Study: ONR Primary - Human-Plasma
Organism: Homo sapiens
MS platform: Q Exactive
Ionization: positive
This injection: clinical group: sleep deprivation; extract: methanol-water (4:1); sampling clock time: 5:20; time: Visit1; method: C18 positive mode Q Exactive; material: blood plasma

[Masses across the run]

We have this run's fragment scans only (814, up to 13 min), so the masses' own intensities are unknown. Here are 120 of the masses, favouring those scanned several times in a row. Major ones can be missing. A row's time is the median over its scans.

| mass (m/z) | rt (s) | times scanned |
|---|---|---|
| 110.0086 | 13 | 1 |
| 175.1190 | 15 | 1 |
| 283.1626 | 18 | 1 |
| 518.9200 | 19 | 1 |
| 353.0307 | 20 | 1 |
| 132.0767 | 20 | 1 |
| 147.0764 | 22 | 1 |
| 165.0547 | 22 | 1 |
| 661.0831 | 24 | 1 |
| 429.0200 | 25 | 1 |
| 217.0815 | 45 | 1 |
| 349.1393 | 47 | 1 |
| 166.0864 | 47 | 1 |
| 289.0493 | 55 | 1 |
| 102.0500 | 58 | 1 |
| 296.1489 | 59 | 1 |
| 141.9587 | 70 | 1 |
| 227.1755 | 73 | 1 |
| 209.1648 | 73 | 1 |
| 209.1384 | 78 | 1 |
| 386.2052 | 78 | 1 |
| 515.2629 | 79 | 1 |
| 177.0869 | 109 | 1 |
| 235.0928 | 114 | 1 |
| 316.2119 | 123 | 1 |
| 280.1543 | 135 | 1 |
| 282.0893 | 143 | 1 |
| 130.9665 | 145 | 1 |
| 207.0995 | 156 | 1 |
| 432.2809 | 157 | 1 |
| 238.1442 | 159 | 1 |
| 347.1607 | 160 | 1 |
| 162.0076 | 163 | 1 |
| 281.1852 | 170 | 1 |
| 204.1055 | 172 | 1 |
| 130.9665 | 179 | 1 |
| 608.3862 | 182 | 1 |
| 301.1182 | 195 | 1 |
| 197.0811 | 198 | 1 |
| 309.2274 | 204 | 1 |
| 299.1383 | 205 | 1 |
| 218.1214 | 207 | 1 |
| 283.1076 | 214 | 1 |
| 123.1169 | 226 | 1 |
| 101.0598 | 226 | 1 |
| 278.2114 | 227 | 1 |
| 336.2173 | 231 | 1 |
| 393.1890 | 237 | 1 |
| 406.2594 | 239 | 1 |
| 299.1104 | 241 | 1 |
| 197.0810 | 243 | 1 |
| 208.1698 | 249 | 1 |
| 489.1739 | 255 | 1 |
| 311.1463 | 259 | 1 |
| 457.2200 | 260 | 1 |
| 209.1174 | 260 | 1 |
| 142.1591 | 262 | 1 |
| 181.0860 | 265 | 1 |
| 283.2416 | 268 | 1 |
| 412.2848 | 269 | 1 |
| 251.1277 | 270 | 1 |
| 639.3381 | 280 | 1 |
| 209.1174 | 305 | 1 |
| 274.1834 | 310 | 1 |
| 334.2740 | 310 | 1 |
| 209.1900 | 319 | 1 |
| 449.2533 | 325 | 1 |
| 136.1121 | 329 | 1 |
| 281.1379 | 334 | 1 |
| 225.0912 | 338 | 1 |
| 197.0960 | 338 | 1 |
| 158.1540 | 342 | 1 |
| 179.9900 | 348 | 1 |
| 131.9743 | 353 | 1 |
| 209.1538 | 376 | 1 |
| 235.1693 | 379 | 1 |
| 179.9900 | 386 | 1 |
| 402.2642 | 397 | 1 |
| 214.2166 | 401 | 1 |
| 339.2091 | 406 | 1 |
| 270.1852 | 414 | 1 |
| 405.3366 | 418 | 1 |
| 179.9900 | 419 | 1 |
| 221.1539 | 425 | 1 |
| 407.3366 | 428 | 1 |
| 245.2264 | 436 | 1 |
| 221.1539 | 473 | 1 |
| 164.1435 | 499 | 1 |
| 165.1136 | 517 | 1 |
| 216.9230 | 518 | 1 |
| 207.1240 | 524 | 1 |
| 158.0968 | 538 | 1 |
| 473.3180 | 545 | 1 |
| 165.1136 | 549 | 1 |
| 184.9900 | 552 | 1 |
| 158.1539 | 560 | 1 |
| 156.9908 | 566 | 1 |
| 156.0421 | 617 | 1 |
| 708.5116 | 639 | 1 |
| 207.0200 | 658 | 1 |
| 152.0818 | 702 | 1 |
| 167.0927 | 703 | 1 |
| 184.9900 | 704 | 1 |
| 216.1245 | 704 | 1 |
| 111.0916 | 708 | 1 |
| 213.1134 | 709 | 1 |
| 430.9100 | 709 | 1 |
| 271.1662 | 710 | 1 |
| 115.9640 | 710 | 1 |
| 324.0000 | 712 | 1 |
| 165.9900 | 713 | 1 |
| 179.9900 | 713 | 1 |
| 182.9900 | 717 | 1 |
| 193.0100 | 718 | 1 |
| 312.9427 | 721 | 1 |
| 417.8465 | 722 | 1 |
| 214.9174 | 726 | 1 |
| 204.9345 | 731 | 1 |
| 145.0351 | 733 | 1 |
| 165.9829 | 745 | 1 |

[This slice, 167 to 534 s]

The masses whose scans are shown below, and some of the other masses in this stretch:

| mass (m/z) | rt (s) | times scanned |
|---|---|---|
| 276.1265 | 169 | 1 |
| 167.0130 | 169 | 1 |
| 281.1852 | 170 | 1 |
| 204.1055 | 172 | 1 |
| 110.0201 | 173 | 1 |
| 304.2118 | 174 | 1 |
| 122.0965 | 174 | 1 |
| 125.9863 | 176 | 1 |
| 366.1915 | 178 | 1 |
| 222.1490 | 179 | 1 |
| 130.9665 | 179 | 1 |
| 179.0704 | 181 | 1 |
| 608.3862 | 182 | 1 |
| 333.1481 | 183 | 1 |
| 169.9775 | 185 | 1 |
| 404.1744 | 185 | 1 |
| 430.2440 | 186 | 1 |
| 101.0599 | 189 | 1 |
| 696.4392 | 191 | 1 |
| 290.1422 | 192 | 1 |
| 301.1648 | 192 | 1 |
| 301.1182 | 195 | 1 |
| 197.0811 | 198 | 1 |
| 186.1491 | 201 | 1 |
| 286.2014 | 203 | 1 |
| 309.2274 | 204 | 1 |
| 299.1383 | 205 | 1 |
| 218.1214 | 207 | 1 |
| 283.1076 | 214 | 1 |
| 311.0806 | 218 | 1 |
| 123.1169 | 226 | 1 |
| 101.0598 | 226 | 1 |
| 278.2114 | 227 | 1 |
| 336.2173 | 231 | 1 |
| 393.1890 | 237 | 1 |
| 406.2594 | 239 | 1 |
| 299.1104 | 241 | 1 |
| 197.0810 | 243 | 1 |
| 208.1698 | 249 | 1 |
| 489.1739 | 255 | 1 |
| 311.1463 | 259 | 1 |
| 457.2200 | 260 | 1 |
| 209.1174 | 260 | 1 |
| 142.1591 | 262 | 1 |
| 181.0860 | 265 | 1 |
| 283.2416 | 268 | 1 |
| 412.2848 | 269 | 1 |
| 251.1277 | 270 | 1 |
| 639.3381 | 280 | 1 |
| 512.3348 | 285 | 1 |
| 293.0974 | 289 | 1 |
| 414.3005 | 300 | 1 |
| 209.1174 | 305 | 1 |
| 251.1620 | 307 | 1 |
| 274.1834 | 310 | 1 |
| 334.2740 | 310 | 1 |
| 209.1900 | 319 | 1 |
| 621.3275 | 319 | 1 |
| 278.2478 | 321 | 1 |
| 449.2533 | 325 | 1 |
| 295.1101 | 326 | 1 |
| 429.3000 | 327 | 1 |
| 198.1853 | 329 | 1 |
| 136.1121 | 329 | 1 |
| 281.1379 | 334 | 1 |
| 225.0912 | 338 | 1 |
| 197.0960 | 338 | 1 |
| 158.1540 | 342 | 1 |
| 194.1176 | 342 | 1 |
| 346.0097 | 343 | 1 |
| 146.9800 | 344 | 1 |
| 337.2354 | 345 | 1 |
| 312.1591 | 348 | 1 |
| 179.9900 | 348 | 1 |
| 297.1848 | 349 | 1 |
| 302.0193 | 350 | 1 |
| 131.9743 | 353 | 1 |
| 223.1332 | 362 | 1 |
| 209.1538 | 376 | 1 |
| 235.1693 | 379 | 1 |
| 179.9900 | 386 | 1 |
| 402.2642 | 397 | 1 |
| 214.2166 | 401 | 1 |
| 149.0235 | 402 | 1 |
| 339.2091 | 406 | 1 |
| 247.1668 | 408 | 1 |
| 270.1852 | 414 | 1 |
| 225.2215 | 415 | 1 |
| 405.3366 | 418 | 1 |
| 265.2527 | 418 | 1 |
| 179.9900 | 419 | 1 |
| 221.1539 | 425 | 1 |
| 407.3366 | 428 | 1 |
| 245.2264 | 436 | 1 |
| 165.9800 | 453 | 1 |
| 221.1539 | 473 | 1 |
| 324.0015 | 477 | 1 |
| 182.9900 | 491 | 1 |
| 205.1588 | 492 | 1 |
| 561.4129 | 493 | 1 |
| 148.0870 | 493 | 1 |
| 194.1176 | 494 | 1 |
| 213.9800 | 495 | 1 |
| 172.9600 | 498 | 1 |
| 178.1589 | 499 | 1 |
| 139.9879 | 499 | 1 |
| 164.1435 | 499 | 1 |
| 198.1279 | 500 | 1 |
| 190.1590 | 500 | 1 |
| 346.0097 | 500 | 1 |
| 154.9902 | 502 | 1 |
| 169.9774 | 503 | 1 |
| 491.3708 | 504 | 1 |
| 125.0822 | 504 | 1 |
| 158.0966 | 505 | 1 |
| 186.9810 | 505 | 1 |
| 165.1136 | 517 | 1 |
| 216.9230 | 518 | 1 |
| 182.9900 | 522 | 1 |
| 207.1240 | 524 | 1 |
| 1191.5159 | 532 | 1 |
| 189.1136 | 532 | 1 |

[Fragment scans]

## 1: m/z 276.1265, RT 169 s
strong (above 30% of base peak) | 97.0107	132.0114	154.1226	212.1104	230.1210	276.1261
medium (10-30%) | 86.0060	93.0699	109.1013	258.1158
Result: Tentatively 2-(7-carboxyheptyl)-1,3-thiazolidine-4-carboxylic acid, O=C(O)CCCCCCCC1NC(C(=O)O)CS1 (C12H21NO4S, [M+H]+). Likely class: Carboxylic acids and derivatives.
Annotated peaks:
  276.1261: C12H22NO4S+ (precursor)
  258.1158: C12H20NO3S+ (H2O lost)
  230.1210: C11H20NO2S+ (CH2O2 lost)
  212.1104: C11H18NOS+ (CH2O2 + H2O lost)
  154.1226: C9H16NO+
  132.0114: C4H6NO2S+
  109.1013: C8H13+
  97.0107: C5H5S+
  93.0699: C7H9+
  86.0060: C3H4NS+
Candidates for C12H21NO4S [M+H]+, with the chance of each:
  2-(7-carboxyheptyl)-1,3-thiazolidine-4-carboxylic acid, O=C(O)CCCCCCCC1NC(C(=O)O)CS1 68%
  other 32%

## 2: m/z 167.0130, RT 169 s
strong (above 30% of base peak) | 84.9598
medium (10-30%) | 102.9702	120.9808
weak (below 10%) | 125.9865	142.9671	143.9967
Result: Reads as inorganic or metal-containing ion.

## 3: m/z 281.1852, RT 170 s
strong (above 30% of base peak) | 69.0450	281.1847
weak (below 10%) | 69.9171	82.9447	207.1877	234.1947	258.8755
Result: C15H25N2O3+; most likely C15H24N2O3 as [M+H]+. No structure assigned. This scan alone may not settle the call.
Annotated peaks:
  281.1847: C15H25N2O3+ (precursor)
  69.0450: C3H5N2+

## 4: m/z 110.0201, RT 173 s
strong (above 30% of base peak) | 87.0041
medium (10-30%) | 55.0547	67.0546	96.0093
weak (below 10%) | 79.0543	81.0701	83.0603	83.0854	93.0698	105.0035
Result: No confident match or formula.

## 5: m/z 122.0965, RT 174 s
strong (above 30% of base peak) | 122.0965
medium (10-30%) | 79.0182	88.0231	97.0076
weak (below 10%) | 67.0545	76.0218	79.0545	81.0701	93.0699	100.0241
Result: Ion formula C8H12N+; adduct and structure open.

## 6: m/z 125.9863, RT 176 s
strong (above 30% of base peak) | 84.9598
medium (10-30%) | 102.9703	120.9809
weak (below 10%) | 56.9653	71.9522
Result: Probably not a sample metabolite as such: calcium adduct ion, CaC3H4NO2+.

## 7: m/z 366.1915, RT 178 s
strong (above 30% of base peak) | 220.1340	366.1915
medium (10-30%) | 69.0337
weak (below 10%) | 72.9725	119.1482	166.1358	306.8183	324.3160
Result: Ion formula probably C19H28NO6+. This scan alone may not settle the call.
Annotated peaks:
  366.1915: C19H28NO6+ (precursor)
  220.1340: C13H18NO2+
  69.0337: C4H5O+

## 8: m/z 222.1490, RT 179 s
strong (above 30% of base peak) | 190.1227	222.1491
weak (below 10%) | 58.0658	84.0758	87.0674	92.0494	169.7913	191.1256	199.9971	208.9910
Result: Ion formula probably C13H20NO2+.
Annotated peaks:
  222.1491: C13H20NO2+ (precursor)
  190.1227: C12H16NO+ (CH4O lost)
  58.0658: C3H8N+

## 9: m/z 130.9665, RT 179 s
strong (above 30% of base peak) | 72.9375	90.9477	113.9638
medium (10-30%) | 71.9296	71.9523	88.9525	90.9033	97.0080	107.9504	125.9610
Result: Reads as inorganic or metal-containing ion.

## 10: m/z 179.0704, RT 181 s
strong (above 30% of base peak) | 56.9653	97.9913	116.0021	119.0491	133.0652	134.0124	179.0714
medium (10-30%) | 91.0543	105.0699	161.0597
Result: Ion formula C10H11O3+; adduct and structure open. May be an in-source fragment.

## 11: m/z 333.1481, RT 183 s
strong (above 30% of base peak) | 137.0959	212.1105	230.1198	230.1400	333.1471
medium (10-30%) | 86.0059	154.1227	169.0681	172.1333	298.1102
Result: C14H25N2O5S+; most likely C14H24N2O5S as [M+H]+. No structure assigned.
Annotated peaks:
  333.1471: C14H25N2O5S+ (precursor)
  298.1102: C14H20NO4S+ (H2O + NH3 lost)
  212.1105: C11H18NOS+
  172.1333: C9H18NO2+
  169.0681: C9H13OS+
  154.1227: C9H16NO+
  137.0959: C9H13O+
  86.0059: C3H4NS+
Candidates for C14H24N2O5S [M+H]+, with the chance of each:
  O=C(O)CCCCCCCC1NC(C(=O)NCC(=O)O)CS1 (in silico) 17%
  other 83%

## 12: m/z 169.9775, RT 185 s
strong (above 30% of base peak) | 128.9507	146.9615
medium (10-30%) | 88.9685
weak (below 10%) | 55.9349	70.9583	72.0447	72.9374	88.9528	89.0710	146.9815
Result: Reads as inorganic or metal-containing ion.

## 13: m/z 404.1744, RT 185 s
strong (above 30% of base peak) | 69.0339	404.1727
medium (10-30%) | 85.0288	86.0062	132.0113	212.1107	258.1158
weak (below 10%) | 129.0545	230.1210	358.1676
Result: Formula candidates: C18H30NO7S+, score 0.67. Assuming C18H30NO7S+: assigned ions: 358.1676 C17H28NO5S+, 258.1158 C12H20NO3S+, 230.1210 C11H20NO2S+, 212.1107 C11H18NOS+, 132.0113 C4H6NO2S+, 129.0545 C6H9O3+, 86.0062 C3H4NS+, 85.0288 C4H5O2+, 69.0339 C4H5O+. Losses from the precursor: CH2O2 to 358.1676, C6H10O4 to 258.1158.

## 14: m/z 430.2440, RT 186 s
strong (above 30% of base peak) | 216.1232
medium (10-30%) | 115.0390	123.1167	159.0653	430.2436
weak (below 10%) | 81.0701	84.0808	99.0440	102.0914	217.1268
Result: [M+H]+ of C21H35NO8, probably COC(=O)CCC(=O)OCCN1C(C)(C)CC(OC(=O)CCC(=O)OC)CC1(C)C. Likely class: Carboxylic acids and derivatives.
Annotated peaks:
  430.2436: C21H36NO8+ (precursor)
  216.1232: C10H18NO4+
  159.0653: C7H11O4+ from *CCOC(=O)CCC(=O)OC
  123.1167: C9H15+
  115.0390: C5H7O3+ from *C(=O)CCC(=O)OC
  102.0914: C5H12NO+
  99.0440: C5H7O2+
  84.0808: C5H10N+ tetrahydropyridinium (piperidine type)
  81.0701: C6H9+
Candidates for C21H35NO8 [M+H]+, with the chance of each:
  COC(=O)CCC(=O)OCCN1C(C)(C)CC(OC(=O)CCC(=O)OC)CC1(C)C 78%
  other 22%

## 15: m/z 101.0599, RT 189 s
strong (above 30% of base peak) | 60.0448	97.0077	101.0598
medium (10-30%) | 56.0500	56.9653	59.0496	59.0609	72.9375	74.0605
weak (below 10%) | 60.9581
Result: Ion formula probably C5H9O2+. The call may need more than this one scan. Some main peaks are unassigned, so the spectrum may be mixed.

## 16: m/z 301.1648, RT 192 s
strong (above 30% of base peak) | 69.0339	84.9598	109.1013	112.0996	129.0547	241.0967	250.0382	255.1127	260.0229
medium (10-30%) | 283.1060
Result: Low-mass fragments fit 129.0547 C6H9O3+, 109.1013 C8H13+, 69.0339 C4H5O+.

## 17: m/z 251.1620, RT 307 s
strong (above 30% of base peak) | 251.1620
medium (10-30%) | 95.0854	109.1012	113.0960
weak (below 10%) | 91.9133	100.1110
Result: C13H24NaO3+; most likely C13H24O3 as [M+Na]+. No structure assigned. Another ion of the same compound would help confirm this.
Annotated peaks:
  251.1620: C13H24NaO3+ (precursor)
  113.0960: C7H13O+
  109.1012: C8H13+
  95.0854: C7H11+

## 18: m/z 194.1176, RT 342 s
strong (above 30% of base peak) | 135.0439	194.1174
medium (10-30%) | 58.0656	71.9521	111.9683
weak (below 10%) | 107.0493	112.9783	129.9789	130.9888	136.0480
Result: C11H16NO2+; most likely C11H16NO2 as [M]+. No structure assigned.
Annotated peaks:
  194.1174: C11H16NO2+ (precursor)
  135.0439: C8H7O2+ (C3H9N lost)
  107.0493: C7H7O+ (C4H9NO lost)
  58.0656: C3H8N+
Candidates for C11H16NO2 [M]+, with the chance of each:
  (4-carboxyphenyl)methyl-trimethylazanium, C[N+](C)(C)Cc1ccc(C(=O)O)cc1 48%
  (3-carboxyphenyl)methyl-trimethylazanium, C[N+](C)(C)Cc1cccc(C(=O)O)c1 3%
  other 49%

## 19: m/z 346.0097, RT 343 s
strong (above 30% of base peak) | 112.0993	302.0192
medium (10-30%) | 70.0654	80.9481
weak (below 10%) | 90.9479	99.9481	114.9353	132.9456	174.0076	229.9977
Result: Losses from the precursor: CO2 to 302.0192. Low-mass fragments fit 70.0654 C4H8N+.

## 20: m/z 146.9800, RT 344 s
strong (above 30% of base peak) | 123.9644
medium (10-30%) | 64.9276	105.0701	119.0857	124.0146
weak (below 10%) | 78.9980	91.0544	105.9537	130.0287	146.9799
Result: Reads as inorganic or metal-containing ion. This scan alone may not settle the call.

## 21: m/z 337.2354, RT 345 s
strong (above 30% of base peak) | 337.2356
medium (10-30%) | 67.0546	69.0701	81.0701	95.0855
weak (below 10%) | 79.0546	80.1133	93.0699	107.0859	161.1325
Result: Ion formula probably C18H34NaO4+. The call may need more than this one scan.
Annotated peaks:
  337.2356: C18H34NaO4+ (precursor)
  161.1325: C12H17+
  107.0859: C8H11+
  95.0855: C7H11+
  93.0699: C7H9+
  81.0701: C6H9+
  79.0546: C6H7+
  69.0701: C5H9+
  67.0546: C5H7+

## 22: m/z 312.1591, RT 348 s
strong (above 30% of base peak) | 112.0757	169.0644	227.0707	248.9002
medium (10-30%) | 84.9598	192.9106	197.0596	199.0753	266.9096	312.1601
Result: Tentatively Piperettine, O=C(C=CC=CC=Cc1ccc2c(c1)OCO2)N1CCCCC1 (C19H21NO3, [M+H]+). Likely class: Benzodioxoles.
Annotated peaks:
  312.1601: C19H22NO3+ (precursor)
  227.0707: C14H11O3+ (C5H11N lost)
  199.0753: C13H11O2+
  197.0596: C13H9O2+
  169.0644: C12H9O+
  112.0757: C6H10NO+
Candidates for C19H21NO3 [M+H]+, with the chance of each:
  Piperettine, O=C(C=CC=CC=Cc1ccc2c(c1)OCO2)N1CCCCC1 69%
  other 31%

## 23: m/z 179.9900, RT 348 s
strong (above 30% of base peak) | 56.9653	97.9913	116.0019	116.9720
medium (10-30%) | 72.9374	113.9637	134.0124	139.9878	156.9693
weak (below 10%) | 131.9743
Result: Reads as inorganic or metal-containing ion.

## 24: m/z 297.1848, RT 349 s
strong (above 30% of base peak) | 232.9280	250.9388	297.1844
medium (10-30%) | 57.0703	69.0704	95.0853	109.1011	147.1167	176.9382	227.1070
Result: Ion formula probably C20H25O2+.
Annotated peaks:
  297.1844: C20H25O2+ (precursor)
  227.1070: C15H15O2+ (C5H10 lost)
  147.1167: C11H15+
  109.1011: C8H13+
  95.0853: C7H11+
  69.0704: C5H9+
  57.0703: C4H9+

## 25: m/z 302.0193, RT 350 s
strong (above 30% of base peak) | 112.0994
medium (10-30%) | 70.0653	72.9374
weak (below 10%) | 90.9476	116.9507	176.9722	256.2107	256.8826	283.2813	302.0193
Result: Reads as inorganic or metal-containing ion. This scan alone may not settle the call.

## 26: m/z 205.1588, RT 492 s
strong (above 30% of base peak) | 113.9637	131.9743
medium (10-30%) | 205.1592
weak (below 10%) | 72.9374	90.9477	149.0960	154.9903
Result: Ion formula C14H21O+; adduct and structure open. Another ion of the same compound would help confirm this. Some main peaks are unassigned, so the spectrum may be mixed.

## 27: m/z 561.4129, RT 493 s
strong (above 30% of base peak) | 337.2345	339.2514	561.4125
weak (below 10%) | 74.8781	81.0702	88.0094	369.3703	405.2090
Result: Ion formula probably C32H58NaO6+. This scan alone may not settle the call.
Annotated peaks:
  561.4125: C32H58NaO6+ (precursor)
  339.2514: C18H36NaO4+
  337.2345: C18H34NaO4+
  81.0702: C6H9+

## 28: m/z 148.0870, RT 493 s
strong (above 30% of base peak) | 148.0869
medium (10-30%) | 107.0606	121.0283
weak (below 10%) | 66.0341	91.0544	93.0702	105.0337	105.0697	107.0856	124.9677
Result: Ion formula probably C8H10N3+. This scan alone may not settle the call.

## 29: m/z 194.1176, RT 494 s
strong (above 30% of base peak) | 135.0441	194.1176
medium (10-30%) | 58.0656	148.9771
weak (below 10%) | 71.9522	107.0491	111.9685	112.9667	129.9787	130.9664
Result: Tentatively (4-carboxyphenyl)methyl-trimethylazanium, C[N+](C)(C)Cc1ccc(C(=O)O)cc1 (C11H16NO2, [M]+).
Annotated peaks:
  194.1176: C11H16NO2+ (precursor)
  135.0441: C8H7O2+ (C3H9N lost)
  107.0491: C7H7O+ (C4H9NO lost)
  58.0656: C3H8N+
Candidates for C11H16NO2 [M]+, with the chance of each:
  (4-carboxyphenyl)methyl-trimethylazanium, C[N+](C)(C)Cc1ccc(C(=O)O)cc1 53%
  other 47%

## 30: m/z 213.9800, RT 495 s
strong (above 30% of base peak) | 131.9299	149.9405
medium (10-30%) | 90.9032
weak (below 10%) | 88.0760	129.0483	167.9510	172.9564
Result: Reads as inorganic or metal-containing ion.

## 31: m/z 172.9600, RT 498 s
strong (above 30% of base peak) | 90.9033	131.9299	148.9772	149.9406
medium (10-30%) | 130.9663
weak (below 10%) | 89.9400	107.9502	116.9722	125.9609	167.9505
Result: Reads as inorganic or metal-containing ion.

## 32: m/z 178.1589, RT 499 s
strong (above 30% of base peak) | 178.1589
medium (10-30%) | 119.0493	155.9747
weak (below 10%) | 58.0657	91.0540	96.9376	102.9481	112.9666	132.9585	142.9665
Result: Ion formula probably C12H20N+. This scan alone may not settle the call.

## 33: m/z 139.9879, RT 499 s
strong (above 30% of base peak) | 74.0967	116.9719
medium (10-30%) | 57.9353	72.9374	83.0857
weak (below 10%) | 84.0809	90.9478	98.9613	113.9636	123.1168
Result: Reads as inorganic or metal-containing ion. This scan alone may not settle the call.

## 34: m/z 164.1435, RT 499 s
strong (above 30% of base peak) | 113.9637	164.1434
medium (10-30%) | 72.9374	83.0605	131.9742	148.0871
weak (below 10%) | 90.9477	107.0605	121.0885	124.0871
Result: Reads as inorganic or metal-containing ion. This scan alone may not settle the call.

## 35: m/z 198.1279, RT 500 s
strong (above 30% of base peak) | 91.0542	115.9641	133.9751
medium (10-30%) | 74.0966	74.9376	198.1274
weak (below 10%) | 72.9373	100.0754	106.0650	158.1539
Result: Ion formula C14H16N+; adduct and structure open. Some main peaks are unassigned, so the spectrum may be mixed.

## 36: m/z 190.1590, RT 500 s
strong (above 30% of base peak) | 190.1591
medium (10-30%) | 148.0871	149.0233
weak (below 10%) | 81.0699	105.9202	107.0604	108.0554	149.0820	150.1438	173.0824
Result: Ion formula C13H20N+; adduct and structure open. This scan alone may not settle the call.

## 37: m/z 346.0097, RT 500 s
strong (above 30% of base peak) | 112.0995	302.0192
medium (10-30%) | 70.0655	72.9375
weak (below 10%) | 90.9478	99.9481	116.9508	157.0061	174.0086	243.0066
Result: Probably not a sample metabolite as such: iron adduct ion, FeC10H14N2O8+.

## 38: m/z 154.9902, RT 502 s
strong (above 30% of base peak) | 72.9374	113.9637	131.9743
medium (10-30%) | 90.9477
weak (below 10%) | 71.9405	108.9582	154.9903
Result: Reads as inorganic or metal-containing ion.

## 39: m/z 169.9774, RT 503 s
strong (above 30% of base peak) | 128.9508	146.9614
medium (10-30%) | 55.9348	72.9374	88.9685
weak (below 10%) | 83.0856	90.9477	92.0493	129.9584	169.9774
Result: Reads as inorganic or metal-containing ion.

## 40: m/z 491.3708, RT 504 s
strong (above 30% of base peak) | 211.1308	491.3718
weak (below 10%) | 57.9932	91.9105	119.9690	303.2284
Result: Unassigned.

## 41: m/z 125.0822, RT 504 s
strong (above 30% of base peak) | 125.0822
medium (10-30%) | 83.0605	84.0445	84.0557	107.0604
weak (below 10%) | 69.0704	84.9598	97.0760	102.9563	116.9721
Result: Ion formula probably C5H9N4+.

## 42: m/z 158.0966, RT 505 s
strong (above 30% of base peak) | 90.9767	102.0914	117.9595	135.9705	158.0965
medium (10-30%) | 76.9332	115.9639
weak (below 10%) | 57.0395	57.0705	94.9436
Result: Reads as inorganic or metal-containing ion.

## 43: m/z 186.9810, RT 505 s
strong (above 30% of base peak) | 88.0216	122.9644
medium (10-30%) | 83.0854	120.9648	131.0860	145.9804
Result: Losses from the precursor: CH2O2 + H2O to 122.9644.

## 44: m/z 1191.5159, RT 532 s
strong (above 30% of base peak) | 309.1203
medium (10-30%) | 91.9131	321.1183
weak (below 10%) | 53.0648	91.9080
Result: Ion formula probably C66H72N8NaO12+.

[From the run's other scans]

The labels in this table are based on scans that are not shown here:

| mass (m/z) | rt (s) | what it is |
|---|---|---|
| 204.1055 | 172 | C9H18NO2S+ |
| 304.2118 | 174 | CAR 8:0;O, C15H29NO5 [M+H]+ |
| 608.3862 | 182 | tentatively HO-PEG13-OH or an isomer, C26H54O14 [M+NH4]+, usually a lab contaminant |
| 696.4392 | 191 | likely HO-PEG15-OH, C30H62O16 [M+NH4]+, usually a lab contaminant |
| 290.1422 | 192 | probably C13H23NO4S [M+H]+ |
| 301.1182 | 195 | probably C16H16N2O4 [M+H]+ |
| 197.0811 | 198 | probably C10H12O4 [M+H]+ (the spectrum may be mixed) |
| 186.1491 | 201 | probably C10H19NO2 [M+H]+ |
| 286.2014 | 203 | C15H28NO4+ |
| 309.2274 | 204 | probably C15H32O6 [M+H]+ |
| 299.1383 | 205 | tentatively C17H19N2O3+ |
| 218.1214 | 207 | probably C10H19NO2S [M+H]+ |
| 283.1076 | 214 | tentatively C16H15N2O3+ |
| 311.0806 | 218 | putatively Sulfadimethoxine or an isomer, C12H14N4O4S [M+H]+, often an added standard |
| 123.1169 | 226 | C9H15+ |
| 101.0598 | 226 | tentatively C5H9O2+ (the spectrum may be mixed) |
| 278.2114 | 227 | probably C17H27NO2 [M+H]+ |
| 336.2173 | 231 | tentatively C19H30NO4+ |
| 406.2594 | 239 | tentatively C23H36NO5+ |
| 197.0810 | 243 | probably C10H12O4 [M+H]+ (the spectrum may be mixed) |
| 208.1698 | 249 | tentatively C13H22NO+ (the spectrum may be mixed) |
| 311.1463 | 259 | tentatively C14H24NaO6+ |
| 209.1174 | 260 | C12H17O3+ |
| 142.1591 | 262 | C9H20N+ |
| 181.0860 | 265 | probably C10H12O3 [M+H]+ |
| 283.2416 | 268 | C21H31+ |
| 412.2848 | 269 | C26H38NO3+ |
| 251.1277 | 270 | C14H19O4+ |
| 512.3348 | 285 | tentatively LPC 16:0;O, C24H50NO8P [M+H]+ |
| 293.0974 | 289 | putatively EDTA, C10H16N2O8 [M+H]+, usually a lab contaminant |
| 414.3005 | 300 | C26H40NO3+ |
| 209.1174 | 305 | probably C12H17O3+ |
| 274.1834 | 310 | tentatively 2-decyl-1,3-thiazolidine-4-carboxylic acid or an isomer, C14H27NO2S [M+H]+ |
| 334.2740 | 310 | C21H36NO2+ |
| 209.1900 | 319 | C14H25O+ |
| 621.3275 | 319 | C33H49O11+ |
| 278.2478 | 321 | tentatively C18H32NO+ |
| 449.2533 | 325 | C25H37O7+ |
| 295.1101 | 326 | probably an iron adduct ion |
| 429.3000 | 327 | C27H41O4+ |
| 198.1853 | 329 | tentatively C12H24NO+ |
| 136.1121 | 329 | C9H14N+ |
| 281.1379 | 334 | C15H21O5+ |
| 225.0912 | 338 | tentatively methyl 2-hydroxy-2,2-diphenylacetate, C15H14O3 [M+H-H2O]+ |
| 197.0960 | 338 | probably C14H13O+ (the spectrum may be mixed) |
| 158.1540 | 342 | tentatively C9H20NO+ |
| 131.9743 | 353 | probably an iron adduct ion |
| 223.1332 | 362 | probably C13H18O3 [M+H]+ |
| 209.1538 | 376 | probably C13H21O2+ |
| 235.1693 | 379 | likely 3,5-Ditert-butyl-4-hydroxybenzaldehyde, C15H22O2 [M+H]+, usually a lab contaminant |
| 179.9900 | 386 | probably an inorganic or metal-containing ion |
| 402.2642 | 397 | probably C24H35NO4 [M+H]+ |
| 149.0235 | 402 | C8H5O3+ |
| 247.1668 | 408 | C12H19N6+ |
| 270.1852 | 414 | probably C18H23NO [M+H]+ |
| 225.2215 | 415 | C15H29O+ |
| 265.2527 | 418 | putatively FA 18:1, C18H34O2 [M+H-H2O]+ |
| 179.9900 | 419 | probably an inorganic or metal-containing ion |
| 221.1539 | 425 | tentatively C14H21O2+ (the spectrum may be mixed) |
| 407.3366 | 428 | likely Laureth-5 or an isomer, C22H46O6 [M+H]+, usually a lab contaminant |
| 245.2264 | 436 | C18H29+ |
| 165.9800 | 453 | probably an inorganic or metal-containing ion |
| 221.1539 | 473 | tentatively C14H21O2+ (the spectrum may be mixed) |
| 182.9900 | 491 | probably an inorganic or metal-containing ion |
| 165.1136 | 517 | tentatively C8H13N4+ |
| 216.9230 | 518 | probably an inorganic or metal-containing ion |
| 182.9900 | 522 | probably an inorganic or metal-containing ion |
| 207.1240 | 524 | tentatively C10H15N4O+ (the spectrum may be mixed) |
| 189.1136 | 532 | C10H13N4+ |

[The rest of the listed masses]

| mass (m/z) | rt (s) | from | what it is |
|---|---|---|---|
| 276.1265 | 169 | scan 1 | tentatively 2-(7-carboxyheptyl)-1,3-thiazolidine-4-carboxylic acid, C12H21NO4S [M+H]+ |
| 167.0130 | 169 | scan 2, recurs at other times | probably an inorganic or metal-containing ion (perhaps background, or a peak's tail) |
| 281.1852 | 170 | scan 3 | probably C15H24N2O3 [M+H]+ |
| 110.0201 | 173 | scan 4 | unknown |
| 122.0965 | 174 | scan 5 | probably C8H12N+ |
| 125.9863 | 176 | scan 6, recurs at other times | probably a calcium adduct ion (perhaps background, or a peak's tail) |
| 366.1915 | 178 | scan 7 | tentatively C19H28NO6+ |
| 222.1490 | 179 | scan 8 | tentatively C13H20NO2+ |
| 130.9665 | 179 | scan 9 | probably an inorganic or metal-containing ion |
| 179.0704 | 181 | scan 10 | probably C10H11O3+ |
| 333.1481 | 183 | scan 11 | probably C14H24N2O5S [M+H]+ |
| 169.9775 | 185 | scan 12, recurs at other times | probably an inorganic or metal-containing ion (perhaps background, or a peak's tail) |
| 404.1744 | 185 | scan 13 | unknown |
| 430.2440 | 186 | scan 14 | likely COC(=O)CCC(=O)OCCN1C(C)(C)CC(OC(=O)CCC(=O)OC)CC1(C)C, C21H35NO8 [M+H]+, usually a lab contaminant |
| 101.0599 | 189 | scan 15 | tentatively C5H9O2+ (the spectrum may be mixed) |
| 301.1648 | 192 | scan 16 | unknown |
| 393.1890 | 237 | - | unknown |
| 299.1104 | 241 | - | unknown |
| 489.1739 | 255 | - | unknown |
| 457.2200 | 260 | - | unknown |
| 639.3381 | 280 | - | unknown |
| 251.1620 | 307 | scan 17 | probably C13H24O3 [M+Na]+ |
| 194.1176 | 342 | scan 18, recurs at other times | probably C11H16NO2 [M]+ (perhaps background, or a peak's tail) |
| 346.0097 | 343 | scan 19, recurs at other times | unknown (perhaps background, or a peak's tail) |
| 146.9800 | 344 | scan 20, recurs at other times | probably an inorganic or metal-containing ion (perhaps background, or a peak's tail) |
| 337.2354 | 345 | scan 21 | tentatively C18H34NaO4+ |
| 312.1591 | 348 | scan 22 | tentatively Piperettine, C19H21NO3 [M+H]+ |
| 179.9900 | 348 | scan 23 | probably an inorganic or metal-containing ion |
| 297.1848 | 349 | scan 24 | tentatively C20H25O2+ |
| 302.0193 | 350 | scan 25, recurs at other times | probably an inorganic or metal-containing ion (perhaps background, or a peak's tail) |
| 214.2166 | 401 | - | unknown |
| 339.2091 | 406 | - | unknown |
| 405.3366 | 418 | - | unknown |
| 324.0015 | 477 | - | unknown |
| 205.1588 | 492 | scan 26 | probably C14H21O+ (the spectrum may be mixed) |
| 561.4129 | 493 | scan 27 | tentatively C32H58NaO6+ |
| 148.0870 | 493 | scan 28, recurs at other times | tentatively C8H10N3+ (perhaps background, or a peak's tail) |
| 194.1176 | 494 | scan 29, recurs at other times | tentatively (4-carboxyphenyl)methyl-trimethylazanium, C11H16NO2 [M]+, usually a lab contaminant (perhaps background, or a peak's tail) |
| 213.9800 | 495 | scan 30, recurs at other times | probably an inorganic or metal-containing ion (perhaps background, or a peak's tail) |
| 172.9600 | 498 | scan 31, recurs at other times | probably an inorganic or metal-containing ion (perhaps background, or a peak's tail) |
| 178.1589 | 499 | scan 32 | tentatively C12H20N+ |
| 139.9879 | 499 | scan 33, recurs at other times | probably an inorganic or metal-containing ion (perhaps background, or a peak's tail) |
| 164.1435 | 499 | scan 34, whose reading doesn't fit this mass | unknown |
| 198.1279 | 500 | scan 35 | probably C14H16N+ (the spectrum may be mixed) |
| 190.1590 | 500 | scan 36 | probably C13H20N+ |
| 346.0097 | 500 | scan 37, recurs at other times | probably an iron adduct ion (perhaps background, or a peak's tail) |
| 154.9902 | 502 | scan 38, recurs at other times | probably an inorganic or metal-containing ion (perhaps background, or a peak's tail) |
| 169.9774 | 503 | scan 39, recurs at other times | probably an inorganic or metal-containing ion (perhaps background, or a peak's tail) |
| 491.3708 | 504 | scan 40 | unknown |
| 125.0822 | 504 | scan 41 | tentatively C5H9N4+ |
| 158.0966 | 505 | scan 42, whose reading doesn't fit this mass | unknown |
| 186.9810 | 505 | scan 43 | unknown |
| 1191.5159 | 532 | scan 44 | tentatively C66H72N8NaO12+ |